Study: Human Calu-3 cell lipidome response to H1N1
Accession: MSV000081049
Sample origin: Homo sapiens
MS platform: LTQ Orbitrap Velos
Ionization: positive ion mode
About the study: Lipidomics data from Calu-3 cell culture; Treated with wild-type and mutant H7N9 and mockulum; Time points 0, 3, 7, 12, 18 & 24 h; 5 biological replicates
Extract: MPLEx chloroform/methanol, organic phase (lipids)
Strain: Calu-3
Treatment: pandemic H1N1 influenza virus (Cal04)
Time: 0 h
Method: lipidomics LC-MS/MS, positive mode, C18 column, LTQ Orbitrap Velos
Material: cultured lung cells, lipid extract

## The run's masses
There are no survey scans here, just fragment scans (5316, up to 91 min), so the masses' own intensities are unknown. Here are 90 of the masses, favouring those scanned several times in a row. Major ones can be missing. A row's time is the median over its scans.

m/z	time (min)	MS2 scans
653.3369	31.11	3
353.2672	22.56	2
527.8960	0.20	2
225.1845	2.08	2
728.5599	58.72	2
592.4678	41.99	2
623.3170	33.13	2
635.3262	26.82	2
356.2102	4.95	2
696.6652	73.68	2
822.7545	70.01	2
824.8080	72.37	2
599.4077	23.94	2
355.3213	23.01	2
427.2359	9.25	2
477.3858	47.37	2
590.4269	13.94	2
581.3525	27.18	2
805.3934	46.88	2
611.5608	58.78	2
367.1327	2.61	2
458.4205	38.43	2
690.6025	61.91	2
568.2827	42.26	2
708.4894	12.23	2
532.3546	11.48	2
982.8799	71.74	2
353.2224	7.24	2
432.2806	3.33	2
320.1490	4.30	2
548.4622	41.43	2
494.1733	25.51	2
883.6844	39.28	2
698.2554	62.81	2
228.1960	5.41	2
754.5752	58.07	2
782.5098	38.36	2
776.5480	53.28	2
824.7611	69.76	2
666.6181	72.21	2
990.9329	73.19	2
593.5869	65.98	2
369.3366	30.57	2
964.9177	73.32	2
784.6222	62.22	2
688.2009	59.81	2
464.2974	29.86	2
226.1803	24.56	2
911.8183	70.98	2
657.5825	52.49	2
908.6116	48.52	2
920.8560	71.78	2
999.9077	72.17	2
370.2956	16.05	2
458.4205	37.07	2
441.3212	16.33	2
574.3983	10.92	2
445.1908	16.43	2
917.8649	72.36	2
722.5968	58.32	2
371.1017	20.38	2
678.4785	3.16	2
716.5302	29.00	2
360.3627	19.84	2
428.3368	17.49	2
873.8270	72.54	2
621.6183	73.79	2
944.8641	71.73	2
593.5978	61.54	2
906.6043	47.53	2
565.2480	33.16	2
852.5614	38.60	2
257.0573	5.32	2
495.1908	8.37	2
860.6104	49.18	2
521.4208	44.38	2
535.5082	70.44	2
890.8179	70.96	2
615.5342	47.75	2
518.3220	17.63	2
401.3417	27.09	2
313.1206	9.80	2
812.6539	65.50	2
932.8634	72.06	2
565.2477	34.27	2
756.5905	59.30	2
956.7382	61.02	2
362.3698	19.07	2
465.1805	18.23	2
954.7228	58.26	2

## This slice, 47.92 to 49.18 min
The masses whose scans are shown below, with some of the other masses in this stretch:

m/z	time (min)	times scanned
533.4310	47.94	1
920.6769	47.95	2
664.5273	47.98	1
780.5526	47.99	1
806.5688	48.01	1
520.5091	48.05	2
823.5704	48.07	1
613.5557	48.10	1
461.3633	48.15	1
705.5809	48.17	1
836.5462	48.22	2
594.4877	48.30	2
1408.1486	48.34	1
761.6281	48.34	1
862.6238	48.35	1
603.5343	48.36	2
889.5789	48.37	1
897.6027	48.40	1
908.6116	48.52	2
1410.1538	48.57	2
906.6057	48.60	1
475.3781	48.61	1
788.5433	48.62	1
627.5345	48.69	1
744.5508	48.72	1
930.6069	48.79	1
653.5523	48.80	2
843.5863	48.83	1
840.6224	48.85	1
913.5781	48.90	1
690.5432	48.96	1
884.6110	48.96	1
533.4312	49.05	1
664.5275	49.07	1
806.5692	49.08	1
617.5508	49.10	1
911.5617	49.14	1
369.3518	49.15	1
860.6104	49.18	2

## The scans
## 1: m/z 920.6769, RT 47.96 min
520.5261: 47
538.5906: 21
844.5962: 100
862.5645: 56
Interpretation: Tentative composition C48H94N3O13+. This scan alone may not settle the call.

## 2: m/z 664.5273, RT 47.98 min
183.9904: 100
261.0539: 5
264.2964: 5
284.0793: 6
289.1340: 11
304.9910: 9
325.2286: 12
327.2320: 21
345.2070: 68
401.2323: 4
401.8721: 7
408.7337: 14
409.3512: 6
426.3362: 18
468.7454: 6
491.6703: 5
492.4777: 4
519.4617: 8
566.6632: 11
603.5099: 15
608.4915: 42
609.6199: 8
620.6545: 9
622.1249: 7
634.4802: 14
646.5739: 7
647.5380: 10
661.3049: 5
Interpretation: Tentative composition C36H75NO7P+. This scan alone may not settle the call.

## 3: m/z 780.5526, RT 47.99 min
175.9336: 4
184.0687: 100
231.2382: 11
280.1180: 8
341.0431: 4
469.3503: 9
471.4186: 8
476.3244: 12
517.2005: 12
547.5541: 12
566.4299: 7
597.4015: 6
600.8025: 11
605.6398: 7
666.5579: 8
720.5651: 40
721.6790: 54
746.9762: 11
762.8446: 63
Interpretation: Tentative composition C44H79NO8P+. Much of the strong signal is not assigned to this ion.

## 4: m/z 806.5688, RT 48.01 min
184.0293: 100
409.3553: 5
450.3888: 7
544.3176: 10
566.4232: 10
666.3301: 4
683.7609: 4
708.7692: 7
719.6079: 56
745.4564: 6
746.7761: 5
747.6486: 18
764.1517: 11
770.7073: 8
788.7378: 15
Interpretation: Tentative composition C46H81NO8P+.
Annotated peaks: 184.0293 C8H9O3P+•

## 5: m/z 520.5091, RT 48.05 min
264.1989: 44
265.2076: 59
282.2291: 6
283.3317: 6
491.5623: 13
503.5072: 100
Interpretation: Ion formula C34H66NO2+; adduct and structure open. This scan alone may not settle the call. Much of the strong signal is not assigned to this ion.

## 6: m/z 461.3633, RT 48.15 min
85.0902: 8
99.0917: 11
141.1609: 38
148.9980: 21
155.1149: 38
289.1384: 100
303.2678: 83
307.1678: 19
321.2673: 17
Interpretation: Tentative composition C29H49O4+. This scan alone may not settle the call. Much of the strong signal is not assigned to this ion.

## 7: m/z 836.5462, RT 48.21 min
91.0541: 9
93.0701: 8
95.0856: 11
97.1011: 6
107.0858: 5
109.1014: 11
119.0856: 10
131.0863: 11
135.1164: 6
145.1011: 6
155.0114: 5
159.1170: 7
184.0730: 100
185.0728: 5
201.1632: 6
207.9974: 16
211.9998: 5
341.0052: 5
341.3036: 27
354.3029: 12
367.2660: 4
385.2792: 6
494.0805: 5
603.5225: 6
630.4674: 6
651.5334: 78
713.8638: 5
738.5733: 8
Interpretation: PS 40:6, C46H78NO10P, [M+H]+; phosphatidylserine by its class-specific fragments. Sum composition; the individual chains are not resolved.
Annotated peaks: 341.3036 C21H41O3+; 341.0052 C13H10O9P+; 201.1632 C15H21+; 159.1170 C12H15+; 145.1011 C11H13+; 135.1164 C10H15+; 131.0863 C10H11+; 119.0856 C9H11+; 109.1014 C8H13+; 107.0858 C8H11+; 97.1011 C7H13+; 95.0856 C7H11+; 93.0701 C7H9+; 91.0541 C7H7+

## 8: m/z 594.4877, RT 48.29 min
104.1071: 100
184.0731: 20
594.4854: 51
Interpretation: Ion formula C32H69NO6P+; adduct and structure open. Likely class: Glycerophospholipids.
Annotated peaks: 594.4854 C32H69NO6P+ (precursor); 184.0731 C5H15NO4P+; 104.1071 C5H14NO+

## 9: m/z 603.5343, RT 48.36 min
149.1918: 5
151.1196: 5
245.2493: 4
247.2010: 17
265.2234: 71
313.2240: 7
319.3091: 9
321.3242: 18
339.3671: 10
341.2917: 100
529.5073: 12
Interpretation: Ion formula C39H71O4+; adduct and structure open. This scan alone may not settle the call.

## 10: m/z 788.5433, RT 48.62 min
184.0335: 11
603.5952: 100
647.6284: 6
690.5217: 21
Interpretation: Tentative composition C42H79NO10P+. This scan alone may not settle the call.
Annotated peaks: 690.5217 C41H73NO5P+

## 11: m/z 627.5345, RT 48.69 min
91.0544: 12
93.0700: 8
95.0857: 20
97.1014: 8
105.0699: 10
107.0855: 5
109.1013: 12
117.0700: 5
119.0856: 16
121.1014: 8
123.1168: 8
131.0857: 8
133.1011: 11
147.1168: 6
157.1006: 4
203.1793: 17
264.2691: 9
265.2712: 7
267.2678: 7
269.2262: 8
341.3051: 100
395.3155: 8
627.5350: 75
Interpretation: Tentative composition C41H71O4+.
Annotated peaks: 627.5350 C41H71O4+ (precursor); 395.3155 C24H43O4+; 341.3051 C21H41O3+; 269.2262 C20H29+; 267.2678 C18H35O+; 203.1793 C15H23+; 157.1006 C12H13+; 147.1168 C11H15+; 133.1011 C10H13+; 131.0857 C10H11+; 123.1168 C9H15+; 121.1014 C9H13+; 119.0856 C9H11+; 117.0700 C9H9+; 109.1013 C8H13+; 107.0855 C8H11+; 105.0699 C8H9+; 97.1014 C7H13+; 95.0857 C7H11+; 93.0700 C7H9+; 91.0544 C7H7+

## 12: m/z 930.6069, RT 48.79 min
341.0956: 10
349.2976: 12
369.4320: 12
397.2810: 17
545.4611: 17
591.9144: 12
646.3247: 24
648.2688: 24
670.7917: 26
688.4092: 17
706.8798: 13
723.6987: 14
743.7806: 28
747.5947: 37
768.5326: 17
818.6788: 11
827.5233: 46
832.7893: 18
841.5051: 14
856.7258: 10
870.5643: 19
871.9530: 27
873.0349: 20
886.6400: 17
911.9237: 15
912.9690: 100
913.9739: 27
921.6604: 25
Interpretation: Tentative composition C49H89NO13P+. This ion alone may not settle the call.

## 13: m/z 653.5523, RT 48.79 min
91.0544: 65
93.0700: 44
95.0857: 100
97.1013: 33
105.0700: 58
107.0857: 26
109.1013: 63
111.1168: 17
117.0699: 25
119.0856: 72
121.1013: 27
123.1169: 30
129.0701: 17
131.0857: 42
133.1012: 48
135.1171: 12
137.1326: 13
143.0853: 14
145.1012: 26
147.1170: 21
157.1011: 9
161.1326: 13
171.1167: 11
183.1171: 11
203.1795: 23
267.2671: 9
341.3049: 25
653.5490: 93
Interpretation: Ion formula C43H73O4+; adduct and structure open. Likely class: Glycerolipids.
Annotated peaks: 653.5490 C43H73O4+ (precursor); 341.3049 C21H41O3+; 267.2671 C18H35O+; 203.1795 C15H23+; 183.1171 C14H15+; 171.1167 C13H15+; 161.1326 C12H17+; 157.1011 C12H13+; 147.1170 C11H15+; 145.1012 C11H13+; 143.0853 C11H11+; 137.1326 C10H17+; 135.1171 C10H15+; 133.1012 C10H13+; 131.0857 C10H11+; 129.0701 C10H9+; 123.1169 C9H15+; 121.1013 C9H13+; 119.0856 C9H11+; 117.0699 C9H9+; 111.1168 C8H15+; 109.1013 C8H13+; 107.0857 C8H11+; 105.0700 C8H9+; 97.1013 C7H13+; 95.0857 C7H11+; 93.0700 C7H9+; 91.0544 C7H7+

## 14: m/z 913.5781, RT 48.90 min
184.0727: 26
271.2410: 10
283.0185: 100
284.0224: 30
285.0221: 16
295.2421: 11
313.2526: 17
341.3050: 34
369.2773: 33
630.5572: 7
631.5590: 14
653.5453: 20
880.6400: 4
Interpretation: Tentative composition C49H86O13P+.
Annotated peaks: 653.5453 C36H78O7P+; 341.3050 C21H41O3+; 313.2526 C22H33O+; 295.2421 C22H31+; 271.2410 C20H31+

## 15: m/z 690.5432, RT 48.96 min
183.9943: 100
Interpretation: Tentative composition C38H77NO7P+.

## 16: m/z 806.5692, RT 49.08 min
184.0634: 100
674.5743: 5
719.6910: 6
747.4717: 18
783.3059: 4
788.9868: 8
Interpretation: Tentative composition C46H81NO8P+. This scan alone may not settle the call.

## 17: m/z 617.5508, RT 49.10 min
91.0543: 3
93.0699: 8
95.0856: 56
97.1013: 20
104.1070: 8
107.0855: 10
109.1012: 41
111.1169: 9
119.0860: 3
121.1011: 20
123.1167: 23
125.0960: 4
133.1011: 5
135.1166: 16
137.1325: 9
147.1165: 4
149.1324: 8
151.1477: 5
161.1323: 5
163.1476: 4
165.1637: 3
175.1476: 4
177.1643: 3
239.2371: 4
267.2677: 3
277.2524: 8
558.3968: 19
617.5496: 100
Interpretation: Ion formula C40H73O4+; adduct and structure open. Likely class: Glycerolipids.
Annotated peaks: 617.5496 C40H73O4+ (precursor); 277.2524 C19H33O+; 267.2677 C18H35O+; 239.2371 C16H31O+; 177.1643 C13H21+; 175.1476 C13H19+; 165.1637 C12H21+; 163.1476 C12H19+; 161.1323 C12H17+; 151.1477 C11H19+; 149.1324 C11H17+; 147.1165 C11H15+; 137.1325 C10H17+; 135.1166 C10H15+; 133.1011 C10H13+; 125.0960 C8H13O+; 123.1167 C9H15+; 121.1011 C9H13+; 119.0860 C9H11+; 111.1169 C8H15+; 109.1012 C8H13+; 107.0855 C8H11+; 97.1013 C7H13+; 95.0856 C7H11+; 93.0699 C7H9+; 91.0543 C7H7+

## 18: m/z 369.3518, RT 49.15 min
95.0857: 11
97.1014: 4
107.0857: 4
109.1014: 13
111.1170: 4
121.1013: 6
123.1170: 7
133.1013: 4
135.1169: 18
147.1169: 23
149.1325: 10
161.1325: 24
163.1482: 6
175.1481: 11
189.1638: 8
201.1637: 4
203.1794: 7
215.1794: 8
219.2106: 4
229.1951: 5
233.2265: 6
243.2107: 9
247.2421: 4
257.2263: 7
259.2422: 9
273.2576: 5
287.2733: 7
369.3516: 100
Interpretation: Ion formula C27H45+; adduct and structure open.
Annotated peaks: 369.3516 C27H45+ (precursor); 287.2733 C21H35+ (loss of C6H10); 273.2576 C20H33+ (loss of C7H12); 259.2422 C19H31+; 257.2263 C19H29+; 247.2421 C18H31+; 243.2107 C18H27+; 233.2265 C17H29+; 229.1951 C17H25+; 219.2106 C16H27+; 215.1794 C16H23+; 203.1794 C15H23+; 201.1637 C15H21+; 189.1638 C14H21+; 175.1481 C13H19+; 163.1482 C12H19+; 161.1325 C12H17+; 149.1325 C11H17+; 147.1169 C11H15+; 135.1169 C10H15+; 133.1013 C10H13+; 123.1170 C9H15+; 121.1013 C9H13+; 111.1170 C8H15+; 109.1014 C8H13+; 107.0857 C8H11+; 97.1014 C7H13+; 95.0857 C7H11+

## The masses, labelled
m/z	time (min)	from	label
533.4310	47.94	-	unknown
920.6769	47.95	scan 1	tentatively C48H94N3O13+
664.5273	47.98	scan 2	tentatively C36H75NO7P+
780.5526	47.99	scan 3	tentatively C44H79NO8P+ (the spectrum may be mixed)
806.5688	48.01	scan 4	tentatively C46H81NO8P+
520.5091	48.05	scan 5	probably C34H66NO2+ (the spectrum may be mixed)
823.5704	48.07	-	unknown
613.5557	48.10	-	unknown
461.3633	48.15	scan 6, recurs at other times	tentatively C29H49O4+ (the spectrum may be mixed) (perhaps background, or a peak's tail)
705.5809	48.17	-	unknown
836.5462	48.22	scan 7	PS 40:6, C46H78NO10P [M+H]+
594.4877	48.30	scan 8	C32H69NO6P+
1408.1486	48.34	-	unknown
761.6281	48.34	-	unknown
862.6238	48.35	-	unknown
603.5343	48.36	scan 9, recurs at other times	probably C39H71O4+ (perhaps background, or a peak's tail)
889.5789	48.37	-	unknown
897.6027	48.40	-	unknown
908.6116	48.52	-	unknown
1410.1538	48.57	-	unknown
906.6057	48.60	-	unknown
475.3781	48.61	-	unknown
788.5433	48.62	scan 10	tentatively C42H79NO10P+
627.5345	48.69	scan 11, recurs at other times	tentatively C41H71O4+ (perhaps background, or a peak's tail)
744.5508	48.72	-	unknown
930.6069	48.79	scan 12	tentatively C49H89NO13P+
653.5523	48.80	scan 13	C43H73O4+
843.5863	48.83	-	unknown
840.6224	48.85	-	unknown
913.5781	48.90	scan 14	tentatively C49H86O13P+
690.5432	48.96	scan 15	tentatively C38H77NO7P+
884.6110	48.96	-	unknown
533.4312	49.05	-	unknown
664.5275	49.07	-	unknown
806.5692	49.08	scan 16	tentatively C46H81NO8P+
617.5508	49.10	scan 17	C40H73O4+
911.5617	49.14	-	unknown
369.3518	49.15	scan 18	C27H45+
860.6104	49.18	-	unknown